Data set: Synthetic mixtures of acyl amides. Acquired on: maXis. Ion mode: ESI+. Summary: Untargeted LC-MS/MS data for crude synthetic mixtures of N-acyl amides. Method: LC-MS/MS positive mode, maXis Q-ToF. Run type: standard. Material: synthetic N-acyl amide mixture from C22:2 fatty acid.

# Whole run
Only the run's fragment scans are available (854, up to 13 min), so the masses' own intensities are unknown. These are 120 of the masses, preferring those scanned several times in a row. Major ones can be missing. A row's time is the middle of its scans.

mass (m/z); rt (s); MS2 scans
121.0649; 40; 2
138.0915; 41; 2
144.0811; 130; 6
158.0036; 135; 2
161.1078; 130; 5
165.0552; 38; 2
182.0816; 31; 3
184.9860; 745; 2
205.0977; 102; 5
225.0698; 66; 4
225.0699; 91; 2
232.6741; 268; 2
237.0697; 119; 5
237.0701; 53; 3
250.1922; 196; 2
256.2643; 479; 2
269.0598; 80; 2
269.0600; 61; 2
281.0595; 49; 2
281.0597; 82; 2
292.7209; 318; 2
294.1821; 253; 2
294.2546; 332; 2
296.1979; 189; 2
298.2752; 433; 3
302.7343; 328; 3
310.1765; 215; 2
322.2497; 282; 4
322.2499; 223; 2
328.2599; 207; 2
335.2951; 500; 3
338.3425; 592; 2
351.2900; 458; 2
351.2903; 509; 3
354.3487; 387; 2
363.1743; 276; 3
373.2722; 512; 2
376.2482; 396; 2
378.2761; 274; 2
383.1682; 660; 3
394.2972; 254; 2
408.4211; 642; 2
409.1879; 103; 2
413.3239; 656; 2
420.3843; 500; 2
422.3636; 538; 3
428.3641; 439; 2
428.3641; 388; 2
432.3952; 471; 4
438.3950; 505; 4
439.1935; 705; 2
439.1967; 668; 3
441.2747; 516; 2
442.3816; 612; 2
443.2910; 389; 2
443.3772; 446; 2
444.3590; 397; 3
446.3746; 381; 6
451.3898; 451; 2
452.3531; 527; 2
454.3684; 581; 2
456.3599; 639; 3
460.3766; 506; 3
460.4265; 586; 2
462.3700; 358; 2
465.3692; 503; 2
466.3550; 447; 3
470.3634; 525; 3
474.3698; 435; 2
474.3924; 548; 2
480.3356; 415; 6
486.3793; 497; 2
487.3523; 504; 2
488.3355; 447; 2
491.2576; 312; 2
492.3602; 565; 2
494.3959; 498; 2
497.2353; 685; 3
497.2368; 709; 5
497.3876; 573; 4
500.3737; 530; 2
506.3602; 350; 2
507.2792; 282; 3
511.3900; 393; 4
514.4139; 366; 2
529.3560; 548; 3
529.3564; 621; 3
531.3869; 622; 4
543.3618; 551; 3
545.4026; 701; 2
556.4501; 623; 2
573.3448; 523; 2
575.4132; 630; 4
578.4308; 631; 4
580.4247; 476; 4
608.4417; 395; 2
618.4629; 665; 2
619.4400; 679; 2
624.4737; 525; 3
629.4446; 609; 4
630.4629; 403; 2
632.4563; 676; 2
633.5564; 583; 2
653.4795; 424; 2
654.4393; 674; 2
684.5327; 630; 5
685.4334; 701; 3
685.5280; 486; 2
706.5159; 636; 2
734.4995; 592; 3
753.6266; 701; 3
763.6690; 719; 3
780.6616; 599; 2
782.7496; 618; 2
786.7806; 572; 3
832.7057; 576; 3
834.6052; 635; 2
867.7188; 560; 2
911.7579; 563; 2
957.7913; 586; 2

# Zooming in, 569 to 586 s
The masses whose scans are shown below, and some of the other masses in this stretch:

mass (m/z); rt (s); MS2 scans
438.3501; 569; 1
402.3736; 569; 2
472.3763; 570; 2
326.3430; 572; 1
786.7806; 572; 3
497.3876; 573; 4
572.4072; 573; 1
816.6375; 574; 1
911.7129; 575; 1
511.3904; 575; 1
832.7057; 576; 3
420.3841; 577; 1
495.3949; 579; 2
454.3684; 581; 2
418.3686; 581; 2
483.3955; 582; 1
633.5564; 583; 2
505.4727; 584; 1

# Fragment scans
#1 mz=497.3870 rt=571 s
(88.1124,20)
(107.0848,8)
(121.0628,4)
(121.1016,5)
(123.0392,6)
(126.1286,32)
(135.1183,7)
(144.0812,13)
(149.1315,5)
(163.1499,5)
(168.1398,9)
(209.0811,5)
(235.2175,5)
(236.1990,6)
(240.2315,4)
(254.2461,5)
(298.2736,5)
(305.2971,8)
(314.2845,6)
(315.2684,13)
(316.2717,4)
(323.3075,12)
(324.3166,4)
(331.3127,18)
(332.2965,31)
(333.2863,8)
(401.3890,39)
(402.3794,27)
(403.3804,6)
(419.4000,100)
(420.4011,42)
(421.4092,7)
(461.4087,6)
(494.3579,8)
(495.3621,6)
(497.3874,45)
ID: Low-mass fragments fit 126.1286 C8H16N+, 121.1016 C9H13+, 88.1124 C5H14N+. No formula scored well. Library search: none.

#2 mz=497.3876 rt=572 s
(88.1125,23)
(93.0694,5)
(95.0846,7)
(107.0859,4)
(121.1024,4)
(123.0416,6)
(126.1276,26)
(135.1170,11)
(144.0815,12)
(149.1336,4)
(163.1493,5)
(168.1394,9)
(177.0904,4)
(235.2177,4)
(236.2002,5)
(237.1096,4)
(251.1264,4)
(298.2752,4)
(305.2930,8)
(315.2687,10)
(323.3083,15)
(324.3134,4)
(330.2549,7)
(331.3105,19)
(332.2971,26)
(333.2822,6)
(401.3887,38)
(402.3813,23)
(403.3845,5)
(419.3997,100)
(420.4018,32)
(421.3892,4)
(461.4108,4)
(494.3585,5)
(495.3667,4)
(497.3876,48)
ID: Low-mass fragments fit 168.1394 C10H18NO+, 135.1170 C10H15+, 126.1276 C8H16N+, 88.1125 C5H14N+. No formula scored well. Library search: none.

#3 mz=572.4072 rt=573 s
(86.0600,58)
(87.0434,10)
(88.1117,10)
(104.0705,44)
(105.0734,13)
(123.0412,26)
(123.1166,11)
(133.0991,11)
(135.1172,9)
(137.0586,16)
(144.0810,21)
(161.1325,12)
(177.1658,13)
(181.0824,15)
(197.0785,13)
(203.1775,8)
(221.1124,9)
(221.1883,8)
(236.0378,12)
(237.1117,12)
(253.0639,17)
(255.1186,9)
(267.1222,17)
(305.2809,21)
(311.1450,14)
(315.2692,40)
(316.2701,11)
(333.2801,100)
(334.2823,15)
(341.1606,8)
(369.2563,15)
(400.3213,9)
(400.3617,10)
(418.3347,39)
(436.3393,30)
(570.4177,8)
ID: Low-mass fragments fit 161.1325 C12H17+, 135.1172 C10H15+, 123.1166 C9H15+, 104.0705 C4H10NO2+, 88.1117 C5H14N+, 86.0600 C4H8NO+. No formula scored well. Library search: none.

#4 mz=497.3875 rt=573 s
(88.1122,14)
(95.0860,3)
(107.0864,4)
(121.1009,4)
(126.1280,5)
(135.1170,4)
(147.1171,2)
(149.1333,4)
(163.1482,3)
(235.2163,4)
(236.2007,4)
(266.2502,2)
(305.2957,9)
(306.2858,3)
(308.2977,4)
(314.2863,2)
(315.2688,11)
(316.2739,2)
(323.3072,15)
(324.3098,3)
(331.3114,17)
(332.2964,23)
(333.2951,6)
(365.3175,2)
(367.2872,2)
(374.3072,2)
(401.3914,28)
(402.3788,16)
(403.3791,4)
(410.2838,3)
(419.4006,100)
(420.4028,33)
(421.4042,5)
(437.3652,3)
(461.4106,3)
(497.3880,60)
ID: Low-mass fragments fit 126.1280 C8H16N+, 88.1122 C5H14N+. No formula scored well. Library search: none.

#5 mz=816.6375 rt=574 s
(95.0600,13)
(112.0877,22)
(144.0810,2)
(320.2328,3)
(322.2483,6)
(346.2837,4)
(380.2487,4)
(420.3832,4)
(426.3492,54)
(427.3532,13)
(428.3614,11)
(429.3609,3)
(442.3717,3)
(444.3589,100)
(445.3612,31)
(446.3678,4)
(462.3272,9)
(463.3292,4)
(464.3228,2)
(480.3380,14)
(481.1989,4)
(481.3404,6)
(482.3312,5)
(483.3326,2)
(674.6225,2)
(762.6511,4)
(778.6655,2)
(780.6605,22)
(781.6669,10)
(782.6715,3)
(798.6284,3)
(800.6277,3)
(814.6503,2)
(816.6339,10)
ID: Losses from the precursor: HCl to 780.6605. Low-mass fragments fit 95.0600 C5H7N2+. No formula scored well. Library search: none.

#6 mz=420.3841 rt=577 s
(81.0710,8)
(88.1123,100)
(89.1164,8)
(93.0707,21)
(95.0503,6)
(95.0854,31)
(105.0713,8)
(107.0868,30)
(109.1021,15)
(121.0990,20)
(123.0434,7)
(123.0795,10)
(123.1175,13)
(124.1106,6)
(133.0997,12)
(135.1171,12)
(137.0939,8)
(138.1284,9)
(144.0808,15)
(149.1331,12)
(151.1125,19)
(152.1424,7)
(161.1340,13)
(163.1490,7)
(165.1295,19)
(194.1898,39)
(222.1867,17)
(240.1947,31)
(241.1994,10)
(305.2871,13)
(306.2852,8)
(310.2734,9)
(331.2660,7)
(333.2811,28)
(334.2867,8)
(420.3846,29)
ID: Ion formula probably C27H50NO2+. Confidence 0.84.
Peak formulas, by exact mass: 420.3846 C27H50NO2+ (precursor) | 310.2734 C19H36NO2+ | 194.1898 C13H24N+ | 163.1490 C12H19+ | 151.1125 C10H15O+ | 149.1331 C11H17+ | 138.1284 C9H16N+ | 135.1171 C10H15+ | 123.1175 C9H15+ | 123.0434 C7H7O2+ | 109.1021 C8H13+ | 95.0854 C7H11+ | 95.0503 C6H7O+ | 93.0707 C7H9+ | 88.1123 C5H14N+
Possible structures for C27H46O2 [M+NH4]+ (probability): 25-Hydroxycholesterol, CC(CCCC(C)(C)O)C1CCC2C3CC=C4CC(O)CCC4(C)C3CCC12C 28% | 20S-Hydroxycholesterol, CC(C)CCCC(C)(O)C1CCC2C3CC=C4CC(O)CCC4(C)C3CCC21C 7% | CC(CCC(C)(C)O)C1CCC2C3CC=C4CC(C)(O)CCC4(C)C3CCC12C 6% | not listed 59%

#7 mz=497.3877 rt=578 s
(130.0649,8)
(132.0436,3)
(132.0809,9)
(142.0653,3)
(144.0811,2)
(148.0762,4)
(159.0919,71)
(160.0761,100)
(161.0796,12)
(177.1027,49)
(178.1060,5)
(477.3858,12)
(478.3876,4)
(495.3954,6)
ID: Low-mass fragments fit 159.0919 C10H11N2+, 132.0809 C9H10N+, 130.0649 C9H8N+. No formula scored well. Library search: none.

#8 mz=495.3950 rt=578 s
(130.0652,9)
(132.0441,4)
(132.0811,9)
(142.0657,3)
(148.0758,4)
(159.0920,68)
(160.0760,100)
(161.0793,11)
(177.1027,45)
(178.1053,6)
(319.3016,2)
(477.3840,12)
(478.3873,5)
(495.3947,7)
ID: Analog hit: FA 24:1 amide of serotonin | [M+H]+ | delta -30.0470 | -C2H6. Ion C32H51N2O2+, neutral C32H50N2O2.
Peak formulas, by exact mass: 495.3947 C32H51N2O2+ (precursor) | 477.3840 C32H49N2O+ | 177.1027 C10H13N2O+ | 160.0760 C10H10NO+ | 159.0920 C10H11N2+ | 148.0758 C9H10NO+ | 142.0657 C10H8N+ | 132.0811 C9H10N+ | 132.0441 C8H6NO+ | 130.0652 C9H8N+

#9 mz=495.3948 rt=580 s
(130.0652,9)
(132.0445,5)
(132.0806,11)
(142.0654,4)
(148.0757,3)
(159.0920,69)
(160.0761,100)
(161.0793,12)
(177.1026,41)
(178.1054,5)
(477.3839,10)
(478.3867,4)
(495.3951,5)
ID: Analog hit: FA 24:1 amide of serotonin | [M+H]+ | delta -30.0470 | -C2H6. That gives C32H50N2O2 ([M+H]+).
Peak formulas, by exact mass: 495.3951 C32H51N2O2+ (precursor) | 477.3839 C32H49N2O+ | 177.1026 C10H13N2O+ | 160.0761 C10H10NO+ | 159.0920 C10H11N2+ | 148.0757 C9H10NO+ | 142.0654 C10H8N+ | 132.0806 C9H10N+ | 132.0445 C8H6NO+ | 130.0652 C9H8N+

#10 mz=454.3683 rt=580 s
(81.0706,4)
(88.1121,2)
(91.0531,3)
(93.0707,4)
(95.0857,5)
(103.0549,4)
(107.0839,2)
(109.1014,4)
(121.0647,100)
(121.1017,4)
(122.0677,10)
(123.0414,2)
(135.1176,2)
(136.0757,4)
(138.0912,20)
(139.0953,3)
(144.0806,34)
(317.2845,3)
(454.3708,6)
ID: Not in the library, but it fragments like FA 16:3 amide of tyramine offset by +84.0939 = +C6H12. Formula C30H47NO2, [M+H]+. Treat the relationship as a lead only.
Peak formulas, by exact mass: 454.3708 C30H48NO2+ (precursor) | 317.2845 C22H37O+ | 138.0912 C8H12NO+ | 136.0757 C8H10NO+ | 135.1176 C10H15+ | 121.1017 C9H13+ | 121.0647 C8H9O+ | 109.1014 C8H13+ | 103.0549 C8H7+ | 95.0857 C7H11+ | 93.0707 C7H9+ | 81.0706 C6H9+

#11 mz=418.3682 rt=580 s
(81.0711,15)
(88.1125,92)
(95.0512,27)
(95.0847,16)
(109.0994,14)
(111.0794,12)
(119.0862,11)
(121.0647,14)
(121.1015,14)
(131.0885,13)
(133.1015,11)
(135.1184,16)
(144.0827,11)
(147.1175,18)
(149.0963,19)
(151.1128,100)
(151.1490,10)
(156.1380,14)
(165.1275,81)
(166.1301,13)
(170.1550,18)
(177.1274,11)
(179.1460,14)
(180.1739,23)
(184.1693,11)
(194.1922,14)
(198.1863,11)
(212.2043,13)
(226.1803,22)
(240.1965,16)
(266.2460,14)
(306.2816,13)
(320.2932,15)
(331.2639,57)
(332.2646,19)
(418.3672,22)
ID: The ion is C27H48NO2+. Confidence 0.97.
Peak formulas, by exact mass: 418.3672 C27H48NO2+ (precursor) | 331.2639 C22H35O2+ | 240.1965 C14H26NO2+ | 226.1803 C13H24NO2+ | 198.1863 C12H24NO+ | 184.1693 C11H22NO+ | 177.1274 C12H17O+ | 170.1550 C10H20NO+ | 165.1275 C11H17O+ | 156.1380 C9H18NO+ | 151.1490 C11H19+ | 151.1128 C10H15O+ | 149.0963 C10H13O+ | 147.1175 C11H15+ | 133.1015 C10H13+ | 121.1015 C9H13+ | 121.0647 C8H9O+ | 119.0862 C9H11+ | 88.1125 C5H14N+

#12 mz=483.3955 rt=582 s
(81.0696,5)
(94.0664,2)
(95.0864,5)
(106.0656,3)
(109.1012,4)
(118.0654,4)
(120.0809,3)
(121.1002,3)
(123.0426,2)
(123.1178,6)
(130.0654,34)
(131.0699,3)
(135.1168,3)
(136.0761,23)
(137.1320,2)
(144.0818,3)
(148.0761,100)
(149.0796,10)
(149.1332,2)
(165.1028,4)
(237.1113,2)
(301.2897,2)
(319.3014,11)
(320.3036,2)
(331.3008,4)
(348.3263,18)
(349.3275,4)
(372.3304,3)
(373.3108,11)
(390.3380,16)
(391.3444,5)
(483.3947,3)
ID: Ion formula probably C31H51N2O2+. Confidence 0.54.
Peak formulas, by exact mass: 483.3947 C31H51N2O2+ (precursor) | 390.3380 C25H44NO2+ | 373.3108 C25H41O2+ | 348.3263 C23H42NO+ | 331.3008 C23H39O+ | 319.3014 C22H39O+ | 165.1028 C9H13N2O+ | 148.0761 C9H10NO+ | 136.0761 C8H10NO+ | 130.0654 C9H8N+ | 123.1178 C9H15+ | 118.0654 C8H8N+ | 109.1012 C8H13+ | 95.0864 C7H11+ | 81.0696 C6H9+

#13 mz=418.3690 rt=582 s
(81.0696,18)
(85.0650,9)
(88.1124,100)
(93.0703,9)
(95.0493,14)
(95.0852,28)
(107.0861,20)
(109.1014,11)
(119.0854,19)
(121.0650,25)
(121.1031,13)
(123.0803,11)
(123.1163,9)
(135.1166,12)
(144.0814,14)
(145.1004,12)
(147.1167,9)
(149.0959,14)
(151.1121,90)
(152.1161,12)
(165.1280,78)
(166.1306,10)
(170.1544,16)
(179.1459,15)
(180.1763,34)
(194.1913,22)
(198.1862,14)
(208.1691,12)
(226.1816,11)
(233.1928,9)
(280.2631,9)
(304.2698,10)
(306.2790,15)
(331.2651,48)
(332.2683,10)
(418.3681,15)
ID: The ion is C27H48NO2+. Confidence 0.97.
Peak formulas, by exact mass: 418.3681 C27H48NO2+ (precursor) | 331.2651 C22H35O2+ | 306.2790 C20H36NO+ | 280.2631 C18H34NO+ | 208.1691 C13H22NO+ | 198.1862 C12H24NO+ | 194.1913 C13H24N+ | 170.1544 C10H20NO+ | 165.1280 C11H17O+ | 151.1121 C10H15O+ | 149.0959 C10H13O+ | 147.1167 C11H15+ | 145.1004 C11H13+ | 135.1166 C10H15+ | 123.1163 C9H15+ | 123.0803 C8H11O+ | 121.0650 C8H9O+ | 119.0854 C9H11+ | 109.1014 C8H13+ | 107.0861 C8H11+ | 95.0852 C7H11+ | 95.0493 C6H7O+ | 93.0703 C7H9+ | 88.1124 C5H14N+ | 85.0650 C5H9O+ | 81.0696 C6H9+

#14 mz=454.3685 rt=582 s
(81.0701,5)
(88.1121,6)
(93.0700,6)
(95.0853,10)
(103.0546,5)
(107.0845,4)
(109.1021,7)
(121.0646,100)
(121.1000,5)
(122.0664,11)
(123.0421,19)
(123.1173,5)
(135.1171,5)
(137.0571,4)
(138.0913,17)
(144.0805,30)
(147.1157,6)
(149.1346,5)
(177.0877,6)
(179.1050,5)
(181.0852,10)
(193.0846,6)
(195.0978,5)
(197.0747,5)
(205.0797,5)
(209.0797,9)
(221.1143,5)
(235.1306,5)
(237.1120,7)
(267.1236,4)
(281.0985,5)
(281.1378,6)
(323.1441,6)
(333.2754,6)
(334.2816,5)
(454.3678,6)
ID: Tentative formulas, best first: C30H48NO2+, score 0.76. Top candidate: [M+H]+ of C30H47NO2. Under C30H48NO2+: fragment formulas: 138.0913 C8H12NO+, 135.1171 C10H15+, 123.1173 C9H15+, 121.0646 C8H9O+, 109.1021 C8H13+, 103.0546 C8H7+, 95.0853 C7H11+, 93.0700 C7H9+, 88.1121 C5H14N+, 81.0701 C6H9+. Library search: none.

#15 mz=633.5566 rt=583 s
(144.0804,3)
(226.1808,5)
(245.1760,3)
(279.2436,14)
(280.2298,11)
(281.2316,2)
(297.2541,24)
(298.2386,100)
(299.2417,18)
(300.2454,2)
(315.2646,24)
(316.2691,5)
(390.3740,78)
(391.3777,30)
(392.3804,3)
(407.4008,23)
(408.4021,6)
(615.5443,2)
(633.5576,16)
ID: Tentative formulas, best first: C39H73N2O4+, score 0.88. Top candidate: [M+H]+ of C39H72N2O4. Under C39H73N2O4+: assigned product ions: 407.4008 C26H51N2O+, 390.3740 C26H48NO+, 315.2646 C17H35N2O3+, 298.2386 C17H32NO3+, 297.2541 C17H33N2O2+, 279.2436 C17H31N2O+, 226.1808 C13H24NO2+. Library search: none.

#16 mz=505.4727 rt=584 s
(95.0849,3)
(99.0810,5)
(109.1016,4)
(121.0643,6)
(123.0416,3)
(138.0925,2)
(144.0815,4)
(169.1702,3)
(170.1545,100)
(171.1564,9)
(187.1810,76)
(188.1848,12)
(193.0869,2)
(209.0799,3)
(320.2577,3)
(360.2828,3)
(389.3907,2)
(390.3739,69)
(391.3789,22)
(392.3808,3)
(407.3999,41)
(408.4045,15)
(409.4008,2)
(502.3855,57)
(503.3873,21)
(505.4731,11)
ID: Tentative formulas, best first: C32H61N2O2+, score 0.60. Top candidate: [M+H]+ of C32H60N2O2. Under C32H61N2O2+: peaks explained: 407.3999 C26H51N2O+, 390.3739 C26H48NO+, 187.1810 C10H23N2O+, 170.1545 C10H20NO+, 121.0643 C8H9O+, 109.1016 C8H13+, 99.0810 C6H11O+. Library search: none.

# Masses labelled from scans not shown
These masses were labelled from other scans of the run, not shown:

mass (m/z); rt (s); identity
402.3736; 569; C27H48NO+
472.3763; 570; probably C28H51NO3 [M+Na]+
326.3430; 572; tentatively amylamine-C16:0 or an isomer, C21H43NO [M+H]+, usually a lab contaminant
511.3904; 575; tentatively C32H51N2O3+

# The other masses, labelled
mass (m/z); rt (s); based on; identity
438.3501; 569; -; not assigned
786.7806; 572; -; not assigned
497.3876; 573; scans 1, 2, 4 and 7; not assigned
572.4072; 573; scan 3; not assigned
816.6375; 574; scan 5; not assigned
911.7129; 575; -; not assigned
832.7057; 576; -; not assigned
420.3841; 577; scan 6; tentatively C27H50NO2+
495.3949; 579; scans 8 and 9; probably C32H50N2O2 [M+H]+
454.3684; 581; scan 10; probably C30H47NO2 [M+H]+
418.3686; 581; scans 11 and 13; C27H48NO2+
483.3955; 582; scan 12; tentatively C31H51N2O2+
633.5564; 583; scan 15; not assigned
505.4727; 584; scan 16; not assigned